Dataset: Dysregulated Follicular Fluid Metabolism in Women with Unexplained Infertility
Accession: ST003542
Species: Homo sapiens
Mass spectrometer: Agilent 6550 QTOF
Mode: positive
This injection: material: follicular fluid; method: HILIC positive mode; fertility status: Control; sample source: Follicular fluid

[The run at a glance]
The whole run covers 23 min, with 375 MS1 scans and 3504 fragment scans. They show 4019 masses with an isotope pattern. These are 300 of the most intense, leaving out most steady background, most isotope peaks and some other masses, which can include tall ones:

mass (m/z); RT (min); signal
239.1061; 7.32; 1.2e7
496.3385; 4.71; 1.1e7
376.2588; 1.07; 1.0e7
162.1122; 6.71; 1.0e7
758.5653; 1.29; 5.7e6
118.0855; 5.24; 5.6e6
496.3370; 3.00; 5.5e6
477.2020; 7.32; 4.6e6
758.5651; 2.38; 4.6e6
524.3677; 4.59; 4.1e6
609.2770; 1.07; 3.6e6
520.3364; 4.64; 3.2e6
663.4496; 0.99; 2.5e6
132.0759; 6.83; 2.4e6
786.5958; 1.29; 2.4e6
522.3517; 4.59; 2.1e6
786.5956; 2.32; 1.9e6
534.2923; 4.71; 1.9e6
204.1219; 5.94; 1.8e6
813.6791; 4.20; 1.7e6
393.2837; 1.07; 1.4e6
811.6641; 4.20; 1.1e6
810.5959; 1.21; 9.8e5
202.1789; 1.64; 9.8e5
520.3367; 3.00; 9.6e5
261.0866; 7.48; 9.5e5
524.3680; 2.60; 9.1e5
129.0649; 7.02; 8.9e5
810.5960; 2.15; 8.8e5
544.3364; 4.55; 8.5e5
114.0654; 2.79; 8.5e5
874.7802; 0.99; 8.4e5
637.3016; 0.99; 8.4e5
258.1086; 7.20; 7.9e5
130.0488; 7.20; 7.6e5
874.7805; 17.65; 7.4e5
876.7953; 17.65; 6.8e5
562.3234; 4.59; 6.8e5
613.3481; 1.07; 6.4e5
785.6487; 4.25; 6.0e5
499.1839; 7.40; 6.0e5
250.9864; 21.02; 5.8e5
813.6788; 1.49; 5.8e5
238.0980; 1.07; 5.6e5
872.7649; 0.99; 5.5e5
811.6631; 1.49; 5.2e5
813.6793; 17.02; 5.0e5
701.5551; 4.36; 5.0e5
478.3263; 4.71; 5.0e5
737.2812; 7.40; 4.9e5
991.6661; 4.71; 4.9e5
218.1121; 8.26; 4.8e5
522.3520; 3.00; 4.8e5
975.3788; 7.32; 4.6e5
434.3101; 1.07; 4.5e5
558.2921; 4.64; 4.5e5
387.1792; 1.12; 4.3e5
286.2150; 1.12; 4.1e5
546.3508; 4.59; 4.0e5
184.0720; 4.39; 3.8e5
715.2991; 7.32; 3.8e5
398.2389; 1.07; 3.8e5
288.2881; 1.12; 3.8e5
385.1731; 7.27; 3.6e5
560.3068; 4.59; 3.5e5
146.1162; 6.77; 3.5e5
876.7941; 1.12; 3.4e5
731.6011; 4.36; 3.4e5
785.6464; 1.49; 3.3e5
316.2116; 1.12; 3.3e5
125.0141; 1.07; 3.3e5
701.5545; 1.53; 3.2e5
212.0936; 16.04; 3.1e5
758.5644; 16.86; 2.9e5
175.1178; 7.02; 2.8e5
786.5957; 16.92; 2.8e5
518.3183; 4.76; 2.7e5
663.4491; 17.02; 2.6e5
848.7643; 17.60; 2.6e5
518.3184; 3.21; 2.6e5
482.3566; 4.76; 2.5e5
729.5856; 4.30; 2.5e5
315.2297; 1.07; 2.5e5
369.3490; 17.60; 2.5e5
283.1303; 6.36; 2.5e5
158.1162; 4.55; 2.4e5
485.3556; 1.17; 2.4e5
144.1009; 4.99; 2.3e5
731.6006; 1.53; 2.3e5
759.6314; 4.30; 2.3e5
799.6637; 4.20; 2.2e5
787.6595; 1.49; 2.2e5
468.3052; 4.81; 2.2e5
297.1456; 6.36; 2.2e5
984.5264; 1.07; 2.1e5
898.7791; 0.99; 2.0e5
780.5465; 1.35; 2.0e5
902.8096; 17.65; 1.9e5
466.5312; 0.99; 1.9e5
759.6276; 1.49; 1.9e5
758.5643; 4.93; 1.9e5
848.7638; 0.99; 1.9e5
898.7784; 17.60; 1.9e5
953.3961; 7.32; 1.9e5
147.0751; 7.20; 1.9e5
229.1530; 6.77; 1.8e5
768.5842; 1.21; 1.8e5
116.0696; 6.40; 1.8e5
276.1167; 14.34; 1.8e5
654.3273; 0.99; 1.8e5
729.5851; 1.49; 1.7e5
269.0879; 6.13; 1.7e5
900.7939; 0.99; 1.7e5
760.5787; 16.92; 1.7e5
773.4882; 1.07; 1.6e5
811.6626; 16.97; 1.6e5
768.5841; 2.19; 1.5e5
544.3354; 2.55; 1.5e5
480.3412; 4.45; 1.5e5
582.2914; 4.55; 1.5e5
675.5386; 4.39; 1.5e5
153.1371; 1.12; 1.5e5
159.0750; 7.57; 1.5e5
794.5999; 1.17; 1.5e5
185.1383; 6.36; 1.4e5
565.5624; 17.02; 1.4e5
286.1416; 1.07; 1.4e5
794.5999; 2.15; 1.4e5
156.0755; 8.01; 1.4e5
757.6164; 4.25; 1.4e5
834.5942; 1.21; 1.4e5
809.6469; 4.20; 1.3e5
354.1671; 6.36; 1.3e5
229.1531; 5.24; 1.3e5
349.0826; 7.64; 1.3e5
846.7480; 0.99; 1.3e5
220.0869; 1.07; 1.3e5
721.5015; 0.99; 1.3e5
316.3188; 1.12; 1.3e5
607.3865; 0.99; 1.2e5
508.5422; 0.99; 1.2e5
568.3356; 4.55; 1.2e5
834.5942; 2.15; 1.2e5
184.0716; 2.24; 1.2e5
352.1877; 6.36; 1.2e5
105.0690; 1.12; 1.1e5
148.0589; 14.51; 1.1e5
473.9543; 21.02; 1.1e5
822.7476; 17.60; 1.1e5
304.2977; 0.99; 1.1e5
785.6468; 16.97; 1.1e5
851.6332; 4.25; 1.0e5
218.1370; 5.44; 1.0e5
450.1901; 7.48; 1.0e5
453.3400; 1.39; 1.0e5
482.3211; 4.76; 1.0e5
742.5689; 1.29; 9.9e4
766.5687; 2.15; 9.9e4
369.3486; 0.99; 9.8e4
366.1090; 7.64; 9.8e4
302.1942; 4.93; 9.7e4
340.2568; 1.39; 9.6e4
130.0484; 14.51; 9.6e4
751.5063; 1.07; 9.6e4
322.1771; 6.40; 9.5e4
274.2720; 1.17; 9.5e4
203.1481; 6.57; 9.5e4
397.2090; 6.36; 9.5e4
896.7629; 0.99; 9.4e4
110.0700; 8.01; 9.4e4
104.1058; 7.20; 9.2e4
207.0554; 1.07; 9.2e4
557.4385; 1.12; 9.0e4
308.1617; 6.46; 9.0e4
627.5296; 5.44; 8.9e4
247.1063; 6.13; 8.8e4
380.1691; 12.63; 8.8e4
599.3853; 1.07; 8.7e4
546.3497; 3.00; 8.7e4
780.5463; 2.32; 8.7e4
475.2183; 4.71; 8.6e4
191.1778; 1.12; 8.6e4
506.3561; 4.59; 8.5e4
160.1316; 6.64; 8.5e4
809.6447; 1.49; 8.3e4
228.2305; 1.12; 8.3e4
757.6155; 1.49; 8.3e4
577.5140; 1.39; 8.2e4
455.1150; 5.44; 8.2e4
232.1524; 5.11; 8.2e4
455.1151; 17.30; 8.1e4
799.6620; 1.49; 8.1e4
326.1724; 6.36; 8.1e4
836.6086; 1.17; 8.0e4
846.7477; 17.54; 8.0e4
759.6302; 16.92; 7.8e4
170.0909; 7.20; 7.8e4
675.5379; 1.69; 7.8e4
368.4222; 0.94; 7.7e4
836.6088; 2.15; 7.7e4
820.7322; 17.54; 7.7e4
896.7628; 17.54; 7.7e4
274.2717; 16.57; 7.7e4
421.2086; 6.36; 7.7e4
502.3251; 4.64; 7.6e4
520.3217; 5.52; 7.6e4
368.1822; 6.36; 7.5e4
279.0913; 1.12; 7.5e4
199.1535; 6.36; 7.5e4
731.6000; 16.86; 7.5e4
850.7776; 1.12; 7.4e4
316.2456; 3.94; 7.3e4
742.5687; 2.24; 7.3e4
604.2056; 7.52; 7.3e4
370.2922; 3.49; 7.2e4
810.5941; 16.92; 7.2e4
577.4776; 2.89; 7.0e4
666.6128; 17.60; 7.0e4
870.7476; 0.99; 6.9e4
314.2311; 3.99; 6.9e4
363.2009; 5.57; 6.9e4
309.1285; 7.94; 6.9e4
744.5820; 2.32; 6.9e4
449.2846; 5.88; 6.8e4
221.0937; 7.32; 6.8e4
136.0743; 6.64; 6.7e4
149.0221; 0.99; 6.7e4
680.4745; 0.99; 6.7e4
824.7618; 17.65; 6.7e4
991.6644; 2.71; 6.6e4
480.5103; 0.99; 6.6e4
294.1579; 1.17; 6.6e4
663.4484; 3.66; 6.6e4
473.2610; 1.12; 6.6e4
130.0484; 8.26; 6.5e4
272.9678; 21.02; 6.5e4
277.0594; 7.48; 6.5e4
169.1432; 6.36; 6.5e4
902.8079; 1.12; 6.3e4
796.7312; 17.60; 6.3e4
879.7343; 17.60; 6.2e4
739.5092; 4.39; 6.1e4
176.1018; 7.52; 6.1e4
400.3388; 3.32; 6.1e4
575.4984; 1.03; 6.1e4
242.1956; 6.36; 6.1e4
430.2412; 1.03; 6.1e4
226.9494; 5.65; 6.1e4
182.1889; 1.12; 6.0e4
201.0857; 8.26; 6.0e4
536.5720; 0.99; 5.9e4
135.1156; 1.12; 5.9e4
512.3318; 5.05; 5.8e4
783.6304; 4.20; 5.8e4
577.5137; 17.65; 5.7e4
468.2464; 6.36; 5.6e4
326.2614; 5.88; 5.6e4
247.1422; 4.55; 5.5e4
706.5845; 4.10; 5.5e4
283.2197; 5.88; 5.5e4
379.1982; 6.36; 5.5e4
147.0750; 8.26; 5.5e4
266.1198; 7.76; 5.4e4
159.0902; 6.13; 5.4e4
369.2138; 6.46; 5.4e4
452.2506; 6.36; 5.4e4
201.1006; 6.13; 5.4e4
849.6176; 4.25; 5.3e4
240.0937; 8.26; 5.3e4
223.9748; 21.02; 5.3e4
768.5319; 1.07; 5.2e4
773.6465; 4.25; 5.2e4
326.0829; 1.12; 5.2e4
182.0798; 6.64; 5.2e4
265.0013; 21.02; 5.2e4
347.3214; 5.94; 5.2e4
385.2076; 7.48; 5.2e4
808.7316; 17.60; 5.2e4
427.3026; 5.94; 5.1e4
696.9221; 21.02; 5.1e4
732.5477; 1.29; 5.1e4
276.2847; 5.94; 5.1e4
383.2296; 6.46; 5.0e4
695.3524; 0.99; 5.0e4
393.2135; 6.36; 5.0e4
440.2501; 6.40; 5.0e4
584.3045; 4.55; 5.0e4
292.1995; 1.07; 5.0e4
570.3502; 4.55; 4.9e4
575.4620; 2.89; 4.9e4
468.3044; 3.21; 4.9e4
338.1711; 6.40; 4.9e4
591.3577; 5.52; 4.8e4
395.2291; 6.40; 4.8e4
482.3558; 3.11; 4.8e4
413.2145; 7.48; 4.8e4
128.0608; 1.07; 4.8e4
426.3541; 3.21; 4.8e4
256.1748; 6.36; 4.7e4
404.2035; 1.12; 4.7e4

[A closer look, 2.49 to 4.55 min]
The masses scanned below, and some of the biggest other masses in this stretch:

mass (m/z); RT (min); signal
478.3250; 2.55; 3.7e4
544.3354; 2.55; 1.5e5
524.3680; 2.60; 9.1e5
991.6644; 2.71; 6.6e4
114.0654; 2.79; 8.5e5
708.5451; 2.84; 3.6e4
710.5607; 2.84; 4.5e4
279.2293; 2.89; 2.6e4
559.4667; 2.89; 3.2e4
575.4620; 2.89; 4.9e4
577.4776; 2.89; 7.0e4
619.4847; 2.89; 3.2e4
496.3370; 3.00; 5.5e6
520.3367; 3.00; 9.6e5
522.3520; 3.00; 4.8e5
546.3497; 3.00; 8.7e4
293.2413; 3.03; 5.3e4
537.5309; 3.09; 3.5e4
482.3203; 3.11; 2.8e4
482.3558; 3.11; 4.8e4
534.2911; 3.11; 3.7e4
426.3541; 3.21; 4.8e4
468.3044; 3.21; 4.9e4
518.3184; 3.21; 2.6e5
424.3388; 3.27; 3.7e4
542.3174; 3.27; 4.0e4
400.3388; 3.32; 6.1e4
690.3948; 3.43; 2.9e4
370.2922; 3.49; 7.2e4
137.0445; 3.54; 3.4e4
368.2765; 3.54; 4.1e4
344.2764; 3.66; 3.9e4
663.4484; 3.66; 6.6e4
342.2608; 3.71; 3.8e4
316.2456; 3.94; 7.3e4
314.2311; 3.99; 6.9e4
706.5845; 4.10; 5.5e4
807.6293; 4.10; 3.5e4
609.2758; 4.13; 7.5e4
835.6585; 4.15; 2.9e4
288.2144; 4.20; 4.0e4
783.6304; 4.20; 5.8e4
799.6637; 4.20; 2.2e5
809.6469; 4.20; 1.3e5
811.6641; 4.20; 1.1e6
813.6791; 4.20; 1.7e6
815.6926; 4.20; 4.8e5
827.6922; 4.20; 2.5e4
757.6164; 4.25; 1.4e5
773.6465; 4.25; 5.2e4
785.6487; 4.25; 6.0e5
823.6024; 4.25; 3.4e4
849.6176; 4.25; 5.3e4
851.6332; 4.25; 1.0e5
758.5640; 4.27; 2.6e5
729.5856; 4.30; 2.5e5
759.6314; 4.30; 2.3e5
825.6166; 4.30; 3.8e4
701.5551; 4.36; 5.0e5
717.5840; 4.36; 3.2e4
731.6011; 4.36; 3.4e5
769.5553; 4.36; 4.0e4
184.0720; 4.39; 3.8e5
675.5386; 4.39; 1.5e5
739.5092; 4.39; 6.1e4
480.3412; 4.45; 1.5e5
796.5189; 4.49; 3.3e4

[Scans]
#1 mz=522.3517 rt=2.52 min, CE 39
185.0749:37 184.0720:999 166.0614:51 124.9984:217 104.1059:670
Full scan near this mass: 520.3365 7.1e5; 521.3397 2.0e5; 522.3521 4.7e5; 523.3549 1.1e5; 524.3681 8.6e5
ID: Assigned ions: 184.0720 C5H15NO4P+, 166.0614 C5H13NO3P+, 124.9984 C2H6O4P+, 104.1059 C5H14NO+. LPC 18:1, C26H52NO7P, [M+H]+; lysophosphatidylcholine by its class-specific fragments. The chain is known only by its carbons and double bonds.

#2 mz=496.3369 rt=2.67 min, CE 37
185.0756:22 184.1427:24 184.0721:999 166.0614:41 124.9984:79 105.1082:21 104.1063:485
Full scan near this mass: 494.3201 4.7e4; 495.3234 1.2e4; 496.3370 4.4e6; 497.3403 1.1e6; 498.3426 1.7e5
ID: Lipid: LPC 16:0 (C24H50NO7P, [M+H]+).

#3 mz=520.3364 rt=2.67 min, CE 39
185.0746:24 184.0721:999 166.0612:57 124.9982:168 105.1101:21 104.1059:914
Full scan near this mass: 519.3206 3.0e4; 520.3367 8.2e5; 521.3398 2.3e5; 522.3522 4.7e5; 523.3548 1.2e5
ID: Level 3: LPC 18:2 | C26H50NO7P | [M+H]+. The chain is known only by its carbons and double bonds.

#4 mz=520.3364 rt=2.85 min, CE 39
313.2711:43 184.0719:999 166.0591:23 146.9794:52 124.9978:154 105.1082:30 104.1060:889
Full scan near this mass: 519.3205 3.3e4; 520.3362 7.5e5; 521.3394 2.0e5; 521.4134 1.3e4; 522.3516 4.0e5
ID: Ion C26H51NO7P+, likely [M+H]+ of C26H50NO7P; structure open. Likely class: Glycerophospholipids.

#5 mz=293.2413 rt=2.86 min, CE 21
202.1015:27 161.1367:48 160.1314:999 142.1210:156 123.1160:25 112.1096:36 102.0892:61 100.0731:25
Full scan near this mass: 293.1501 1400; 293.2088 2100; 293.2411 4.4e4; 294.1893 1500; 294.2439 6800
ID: [M+H]+ of C14H32N2O4; best candidate, uncertain: Edetol, CC(O)CN(CCN(CC(C)O)CC(C)O)CC(C)O. Likely class: Organonitrogen compounds.
Structure candidates for C14H32N2O4 [M+H]+, most likely first: Edetol, CC(O)CN(CCN(CC(C)O)CC(C)O)CC(C)O, p=0.53 | none of these, p=0.47

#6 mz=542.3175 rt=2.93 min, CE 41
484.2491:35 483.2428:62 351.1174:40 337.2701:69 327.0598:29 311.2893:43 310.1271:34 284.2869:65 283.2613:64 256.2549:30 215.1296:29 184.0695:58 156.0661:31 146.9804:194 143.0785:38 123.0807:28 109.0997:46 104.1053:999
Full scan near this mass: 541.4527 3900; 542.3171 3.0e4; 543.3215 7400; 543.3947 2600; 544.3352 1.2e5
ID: Fragments: 483.2428 C23H41NaO7P+, 337.2701 C21H37O3+, 283.2613 C18H35O2+, 146.9804 C2H5NaO4P+, 109.0997 C8H13+, 104.1053 C5H14NO+. A weak lead: LPC 18:2, C26H50NO7P, [M+Na]+.

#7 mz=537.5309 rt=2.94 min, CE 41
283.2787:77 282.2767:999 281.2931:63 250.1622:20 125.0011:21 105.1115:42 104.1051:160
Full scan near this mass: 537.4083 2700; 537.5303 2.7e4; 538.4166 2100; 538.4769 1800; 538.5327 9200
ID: The ion is C34H69N2O2+. This scan alone may not settle the call.

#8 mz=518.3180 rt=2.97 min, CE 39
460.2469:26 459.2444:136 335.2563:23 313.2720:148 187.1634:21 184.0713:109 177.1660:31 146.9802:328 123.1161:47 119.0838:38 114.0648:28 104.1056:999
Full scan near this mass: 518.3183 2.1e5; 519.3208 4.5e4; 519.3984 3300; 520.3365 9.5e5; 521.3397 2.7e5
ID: C24H50NO7P, [M+Na]+: LPC 16:0 or an isomer (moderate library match). Branching and the place of the chain on the backbone are not determined. Compound class: lysophosphatidylcholine.

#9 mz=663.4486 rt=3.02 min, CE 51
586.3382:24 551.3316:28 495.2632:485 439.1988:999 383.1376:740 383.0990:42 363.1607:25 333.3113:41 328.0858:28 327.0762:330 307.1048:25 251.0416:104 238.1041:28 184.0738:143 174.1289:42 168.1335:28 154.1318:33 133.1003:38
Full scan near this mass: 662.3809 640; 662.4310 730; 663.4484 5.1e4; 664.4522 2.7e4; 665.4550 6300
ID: Fragment formulas: 439.1988 C26H32O4P+, 383.1376 C22H24O4P+. Likely Tris(2,4-di-tert-butylphenyl)phosphate, CC(C)(C)c1ccc(OP(=O)(Oc2ccc(C(C)(C)C)cc2C(C)(C)C)Oc2ccc(C(C)(C)C)cc2C(C)(C)C)c(C(C)(C)C)c1 or a close isomer (C42H63O4P, [M+H]+). Likely class: Organic phosphoric acids and derivatives.
Structure candidates for C42H63O4P [M+H]+, most likely first: Tris(2,4-di-tert-butylphenyl)phosphate, CC(C)(C)c1ccc(OP(=O)(Oc2ccc(C(C)(C)C)cc2C(C)(C)C)Oc2ccc(C(C)(C)C)cc2C(C)(C)C)c(C(C)(C)C)c1, p=0.41 | tris(3,5-ditert-butylphenyl) phosphate, CC(C)(C)c1cc(OP(=O)(Oc2cc(C(C)(C)C)cc(C(C)(C)C)c2)Oc2cc(C(C)(C)C)cc(C(C)(C)C)c2)cc(C(C)(C)C)c1, p=0.03 | none of these, p=0.56

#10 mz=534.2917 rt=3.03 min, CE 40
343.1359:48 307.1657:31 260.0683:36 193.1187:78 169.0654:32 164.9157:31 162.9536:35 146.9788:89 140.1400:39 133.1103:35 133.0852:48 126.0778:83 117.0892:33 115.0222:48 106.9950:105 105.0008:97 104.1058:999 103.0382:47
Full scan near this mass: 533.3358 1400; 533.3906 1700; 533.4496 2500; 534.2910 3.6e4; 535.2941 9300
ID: Fragment formulas: 104.1058 C5H14NO+, 103.0382 C4H7O3+. A weak lead: LPC 16:0, C24H50NO7P, [M+K]+.

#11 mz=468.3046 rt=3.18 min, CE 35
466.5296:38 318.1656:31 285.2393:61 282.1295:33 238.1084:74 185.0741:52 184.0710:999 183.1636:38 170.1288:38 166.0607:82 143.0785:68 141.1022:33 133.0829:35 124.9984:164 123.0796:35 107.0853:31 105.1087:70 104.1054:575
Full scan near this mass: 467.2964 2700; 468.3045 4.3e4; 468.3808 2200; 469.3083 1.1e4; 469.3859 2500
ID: Fragment formulas: 184.0710 C5H15NO4P+, 166.0607 C5H13NO3P+, 124.9984 C2H6O4P+, 104.1054 C5H14NO+. lysophosphatidylcholine; LPC 14:0; C22H46NO7P; [M+H]+. The spectrum gives chain length, not branching or attachment site.

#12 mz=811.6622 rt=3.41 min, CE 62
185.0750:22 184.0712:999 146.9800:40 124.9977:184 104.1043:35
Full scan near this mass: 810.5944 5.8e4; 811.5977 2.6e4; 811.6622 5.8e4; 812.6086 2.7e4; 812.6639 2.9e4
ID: Ion C47H92N2O6P+, likely [M+H]+ of C47H91N2O6P; structure open. Likely class: Sphingolipids.

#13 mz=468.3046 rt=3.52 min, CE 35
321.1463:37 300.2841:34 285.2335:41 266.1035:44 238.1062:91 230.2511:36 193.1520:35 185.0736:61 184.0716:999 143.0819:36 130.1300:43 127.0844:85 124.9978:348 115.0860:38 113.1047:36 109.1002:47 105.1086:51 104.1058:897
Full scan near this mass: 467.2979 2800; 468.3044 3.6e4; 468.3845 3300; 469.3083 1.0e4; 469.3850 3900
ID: Level 3: LPC 14:0 | C22H46NO7P | [M+H]+.

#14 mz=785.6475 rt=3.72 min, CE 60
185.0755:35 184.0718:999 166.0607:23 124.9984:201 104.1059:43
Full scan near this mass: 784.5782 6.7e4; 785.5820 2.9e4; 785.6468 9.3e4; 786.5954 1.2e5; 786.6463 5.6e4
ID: [M+H]+ of SM 40:2;O2, C45H89N2O6P (rule-based lipid annotation). Only the total of carbons and double bonds is known.

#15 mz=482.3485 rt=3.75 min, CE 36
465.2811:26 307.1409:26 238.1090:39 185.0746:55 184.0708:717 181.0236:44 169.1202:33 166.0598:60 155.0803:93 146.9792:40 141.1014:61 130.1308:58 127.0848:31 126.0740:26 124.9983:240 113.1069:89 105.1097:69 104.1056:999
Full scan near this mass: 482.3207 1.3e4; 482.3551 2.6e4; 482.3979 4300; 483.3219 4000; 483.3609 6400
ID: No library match. No confident formula. Low-mass fragments fit 155.0803 C7H11N2O2+, 141.1014 C7H13N2O+, 113.1069 C6H13N2+, 104.1056 C5H14NO+. Often a marker: 104.1056 (choline); isomers are possible.

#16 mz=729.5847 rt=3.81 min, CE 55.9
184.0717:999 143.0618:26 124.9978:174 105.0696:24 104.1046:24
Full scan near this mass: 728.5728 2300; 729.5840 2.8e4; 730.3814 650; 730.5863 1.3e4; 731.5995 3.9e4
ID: sphingomyelin; SM 36:2;O2; C41H81N2O6P; [M+H]+. Sum composition; the individual chains are not resolved.

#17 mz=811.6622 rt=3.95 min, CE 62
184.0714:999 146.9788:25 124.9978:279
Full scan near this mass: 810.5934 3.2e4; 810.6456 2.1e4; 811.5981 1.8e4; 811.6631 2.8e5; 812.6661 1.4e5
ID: Ion C47H92N2O6P+, likely [M+H]+ of C47H91N2O6P; structure open. Likely class: Sphingolipids.

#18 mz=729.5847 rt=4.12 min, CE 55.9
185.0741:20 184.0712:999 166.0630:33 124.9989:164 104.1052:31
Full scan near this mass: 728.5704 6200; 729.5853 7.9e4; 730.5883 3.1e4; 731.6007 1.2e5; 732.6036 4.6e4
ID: Fragments are those of a sphingomyelin. Mass fits SM 36:2;O2, C41H81N2O6P, as [M+H]+.

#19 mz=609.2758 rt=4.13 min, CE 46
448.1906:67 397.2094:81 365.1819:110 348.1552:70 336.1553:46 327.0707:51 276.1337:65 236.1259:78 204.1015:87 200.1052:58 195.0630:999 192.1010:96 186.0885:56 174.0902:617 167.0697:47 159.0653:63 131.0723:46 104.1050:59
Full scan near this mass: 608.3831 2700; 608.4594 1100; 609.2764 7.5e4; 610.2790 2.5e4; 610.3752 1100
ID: Tentative: Reserpine (C33H40N2O9, [M+H]+), COC(=O)C1C2CC3c4[nH]c5cc(OC)ccc5c4CCN3CC2CC(OC(=O)c2cc(OC)c(OC)c(OC)c2)C1OC, or a close isomer. (Yohimbine alkaloids)

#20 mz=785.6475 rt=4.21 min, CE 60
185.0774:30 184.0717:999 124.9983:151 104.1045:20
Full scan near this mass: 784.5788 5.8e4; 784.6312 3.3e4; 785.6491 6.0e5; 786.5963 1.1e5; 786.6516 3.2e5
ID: Lipid SM 40:2;O2 (C45H89N2O6P, [M+H]+); chains and positions are not fixed.

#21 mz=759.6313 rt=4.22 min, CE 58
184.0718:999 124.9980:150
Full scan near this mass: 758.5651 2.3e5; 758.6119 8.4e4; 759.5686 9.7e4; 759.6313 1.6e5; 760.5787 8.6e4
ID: Level 3: SM 38:1;O2 | C43H87N2O6P | [M+H]+. Only the total of carbons and double bonds is known.

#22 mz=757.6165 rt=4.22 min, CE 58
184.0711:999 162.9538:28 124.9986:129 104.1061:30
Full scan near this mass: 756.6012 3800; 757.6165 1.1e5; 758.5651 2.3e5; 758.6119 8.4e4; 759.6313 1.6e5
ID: SM 38:2;O2, C43H85N2O6P, [M+H]+; sphingomyelin by its class-specific fragments.

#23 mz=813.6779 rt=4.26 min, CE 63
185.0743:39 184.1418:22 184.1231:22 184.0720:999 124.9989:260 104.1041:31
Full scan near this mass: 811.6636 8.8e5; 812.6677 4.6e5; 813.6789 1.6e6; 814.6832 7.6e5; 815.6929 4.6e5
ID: Fragments are those of a sphingomyelin. Mass fits SM 42:2;O2, C47H93N2O6P, as [M+H]+. Only the total of carbons and double bonds is known.

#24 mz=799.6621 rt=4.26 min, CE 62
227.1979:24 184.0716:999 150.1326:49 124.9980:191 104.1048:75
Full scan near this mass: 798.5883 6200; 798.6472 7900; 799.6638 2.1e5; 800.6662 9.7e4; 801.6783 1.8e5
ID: sphingomyelin; SM 41:2;O2; C46H91N2O6P; [M+H]+.

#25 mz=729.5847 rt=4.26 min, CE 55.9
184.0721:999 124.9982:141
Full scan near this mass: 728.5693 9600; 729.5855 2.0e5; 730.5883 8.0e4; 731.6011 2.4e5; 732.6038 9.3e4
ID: Fragments: 184.0721 C5H15NO4P+, 124.9982 C2H6O4P+. sphingomyelin; SM 36:2;O2; C41H81N2O6P; [M+H]+. Sum composition; the individual chains are not resolved.

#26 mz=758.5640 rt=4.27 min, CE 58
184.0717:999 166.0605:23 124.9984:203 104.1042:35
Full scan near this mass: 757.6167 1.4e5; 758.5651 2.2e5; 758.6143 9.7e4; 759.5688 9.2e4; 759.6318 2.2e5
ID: [M+H]+ of PC 34:2, C42H80NO8P (rule-based lipid annotation). Only the total of carbons and double bonds is known.

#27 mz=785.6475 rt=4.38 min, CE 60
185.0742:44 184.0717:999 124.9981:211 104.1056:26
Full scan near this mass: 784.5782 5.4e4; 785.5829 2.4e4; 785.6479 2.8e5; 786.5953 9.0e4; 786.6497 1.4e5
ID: Level 3: SM 40:2;O2 | C45H89N2O6P | [M+H]+. Sum composition; the individual chains are not resolved.

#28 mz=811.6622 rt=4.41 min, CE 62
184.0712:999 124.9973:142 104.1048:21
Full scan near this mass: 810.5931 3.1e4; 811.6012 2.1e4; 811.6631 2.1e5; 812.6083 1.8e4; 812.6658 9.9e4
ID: Lipid: SM 42:3;O2 (C47H91N2O6P, [M+H]+).

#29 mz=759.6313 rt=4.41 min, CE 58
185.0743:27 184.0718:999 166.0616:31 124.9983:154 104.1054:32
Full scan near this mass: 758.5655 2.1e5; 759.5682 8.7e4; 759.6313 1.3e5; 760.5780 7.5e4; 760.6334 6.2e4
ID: SM 38:1;O2, C43H87N2O6P, [M+H]+; sphingomyelin by its class-specific fragments. Only the total of carbons and double bonds is known.

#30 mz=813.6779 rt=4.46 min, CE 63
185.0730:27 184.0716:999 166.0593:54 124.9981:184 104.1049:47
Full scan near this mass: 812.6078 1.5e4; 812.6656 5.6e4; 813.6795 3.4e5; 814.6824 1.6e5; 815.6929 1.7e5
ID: Level 3: SM 42:2;O2 | C47H93N2O6P | [M+H]+.

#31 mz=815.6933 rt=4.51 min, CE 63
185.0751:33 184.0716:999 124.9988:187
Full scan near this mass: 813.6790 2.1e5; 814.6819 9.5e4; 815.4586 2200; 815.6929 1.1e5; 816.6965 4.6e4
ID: Lipid: SM 42:1;O2 (C47H95N2O6P, [M+H]+). Sum composition; the individual chains are not resolved.

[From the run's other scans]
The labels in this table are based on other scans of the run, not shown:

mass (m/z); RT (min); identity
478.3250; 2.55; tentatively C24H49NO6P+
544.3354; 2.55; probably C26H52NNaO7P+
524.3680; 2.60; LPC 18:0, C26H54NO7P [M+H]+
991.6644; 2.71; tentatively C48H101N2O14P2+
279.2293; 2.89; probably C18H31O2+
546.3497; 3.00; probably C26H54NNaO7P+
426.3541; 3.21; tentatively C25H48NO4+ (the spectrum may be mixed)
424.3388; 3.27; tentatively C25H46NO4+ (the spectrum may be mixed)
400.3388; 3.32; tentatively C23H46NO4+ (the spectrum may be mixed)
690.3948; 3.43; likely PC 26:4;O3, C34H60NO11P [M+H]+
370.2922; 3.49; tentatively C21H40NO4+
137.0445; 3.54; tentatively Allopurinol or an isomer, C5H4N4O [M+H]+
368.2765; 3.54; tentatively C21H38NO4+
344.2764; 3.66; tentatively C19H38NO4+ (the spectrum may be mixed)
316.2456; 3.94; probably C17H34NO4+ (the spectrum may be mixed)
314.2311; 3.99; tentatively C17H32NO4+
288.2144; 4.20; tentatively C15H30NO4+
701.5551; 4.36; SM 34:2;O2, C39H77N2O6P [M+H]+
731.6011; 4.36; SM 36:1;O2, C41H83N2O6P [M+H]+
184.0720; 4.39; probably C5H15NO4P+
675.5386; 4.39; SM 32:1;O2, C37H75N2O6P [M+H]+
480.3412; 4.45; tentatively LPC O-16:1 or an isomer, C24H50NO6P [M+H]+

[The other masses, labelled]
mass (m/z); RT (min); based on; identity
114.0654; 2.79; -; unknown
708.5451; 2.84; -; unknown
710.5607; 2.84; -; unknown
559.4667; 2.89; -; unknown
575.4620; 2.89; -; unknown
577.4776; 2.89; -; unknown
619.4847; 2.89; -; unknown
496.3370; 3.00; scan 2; LPC 16:0, C24H50NO7P [M+H]+
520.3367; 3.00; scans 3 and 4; LPC 18:2, C26H50NO7P [M+H]+
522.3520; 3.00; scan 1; LPC 18:1, C26H52NO7P [M+H]+
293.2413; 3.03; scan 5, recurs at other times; tentatively Edetol, C14H32N2O4 [M+H]+, usually a lab contaminant (perhaps background, or a peak's tail)
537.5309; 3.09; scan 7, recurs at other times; probably C34H69N2O2+ (perhaps background, or a peak's tail)
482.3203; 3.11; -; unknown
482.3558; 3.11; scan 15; unknown
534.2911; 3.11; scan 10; tentatively LPC 16:0, C24H50NO7P [M+K]+
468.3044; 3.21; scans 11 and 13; LPC 14:0, C22H46NO7P [M+H]+
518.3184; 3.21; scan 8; tentatively LPC 16:0 or an isomer, C24H50NO7P [M+Na]+
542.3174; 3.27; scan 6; tentatively LPC 18:2, C26H50NO7P [M+Na]+
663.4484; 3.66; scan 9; likely Tris(2,4-di-tert-butylphenyl)phosphate or an isomer, C42H63O4P [M+H]+, usually a lab contaminant
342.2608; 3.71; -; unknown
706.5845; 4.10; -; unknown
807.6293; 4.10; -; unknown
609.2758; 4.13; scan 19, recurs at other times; tentatively Reserpine or an isomer, C33H40N2O9 [M+H]+, often an added standard (perhaps background, or a peak's tail)
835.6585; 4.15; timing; probably [M+Na]+ of the molecule that gives 813.6791 (SM 42:2;O2)
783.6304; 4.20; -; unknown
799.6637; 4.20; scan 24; SM 41:2;O2, C46H91N2O6P [M+H]+
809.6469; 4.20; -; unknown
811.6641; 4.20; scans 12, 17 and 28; SM 42:3;O2, C47H91N2O6P [M+H]+
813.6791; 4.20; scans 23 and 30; SM 42:2;O2, C47H93N2O6P [M+H]+
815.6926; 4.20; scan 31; SM 42:1;O2, C47H95N2O6P [M+H]+
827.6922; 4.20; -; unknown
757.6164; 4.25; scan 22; SM 38:2;O2, C43H85N2O6P [M+H]+
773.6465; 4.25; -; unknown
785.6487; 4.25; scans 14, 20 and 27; SM 40:2;O2, C45H89N2O6P [M+H]+
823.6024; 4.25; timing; probably [M+K]+ of the molecule that gives 785.6487 (SM 40:2;O2)
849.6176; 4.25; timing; probably [M+K]+ of the molecule that gives 811.6641 (SM 42:3;O2)
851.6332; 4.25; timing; probably [M+K]+ of the molecule that gives 813.6791 (SM 42:2;O2)
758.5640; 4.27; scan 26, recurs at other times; PC 34:2, C42H80NO8P [M+H]+ (perhaps background, or a peak's tail)
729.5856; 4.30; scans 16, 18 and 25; SM 36:2;O2, C41H81N2O6P [M+H]+
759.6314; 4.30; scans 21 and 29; SM 38:1;O2, C43H87N2O6P [M+H]+
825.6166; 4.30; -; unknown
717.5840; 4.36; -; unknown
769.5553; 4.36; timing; probably [M+K]+ of the molecule that gives 731.6011 (SM 36:1;O2)
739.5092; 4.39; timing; probably [M+K]+ of the molecule that gives 701.5551 (SM 34:2;O2)
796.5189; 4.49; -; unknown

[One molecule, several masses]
- At 4.20 min, 3 masses probably come from one molecule, SM 42:2;O2 (C47H93N2O6P): 813.6791 [M+H]+, 835.6585 [M+Na]+ and 851.6332 [M+K]+.
- At 4.20 min, 2 masses probably come from one molecule, SM 42:3;O2 (C47H91N2O6P): 811.6641 [M+H]+ and 849.6176 [M+K]+.
- At 4.25 min, 2 masses probably come from one molecule, SM 40:2;O2 (C45H89N2O6P): 785.6487 [M+H]+ and 823.6024 [M+K]+.
- At 4.36 min, 2 masses probably come from one molecule, SM 34:2;O2 (C39H77N2O6P): 701.5551 [M+H]+ and 739.5092 [M+K]+.
- At 4.36 min, 2 masses probably come from one molecule, SM 36:1;O2 (C41H83N2O6P): 731.6011 [M+H]+ and 769.5553 [M+K]+.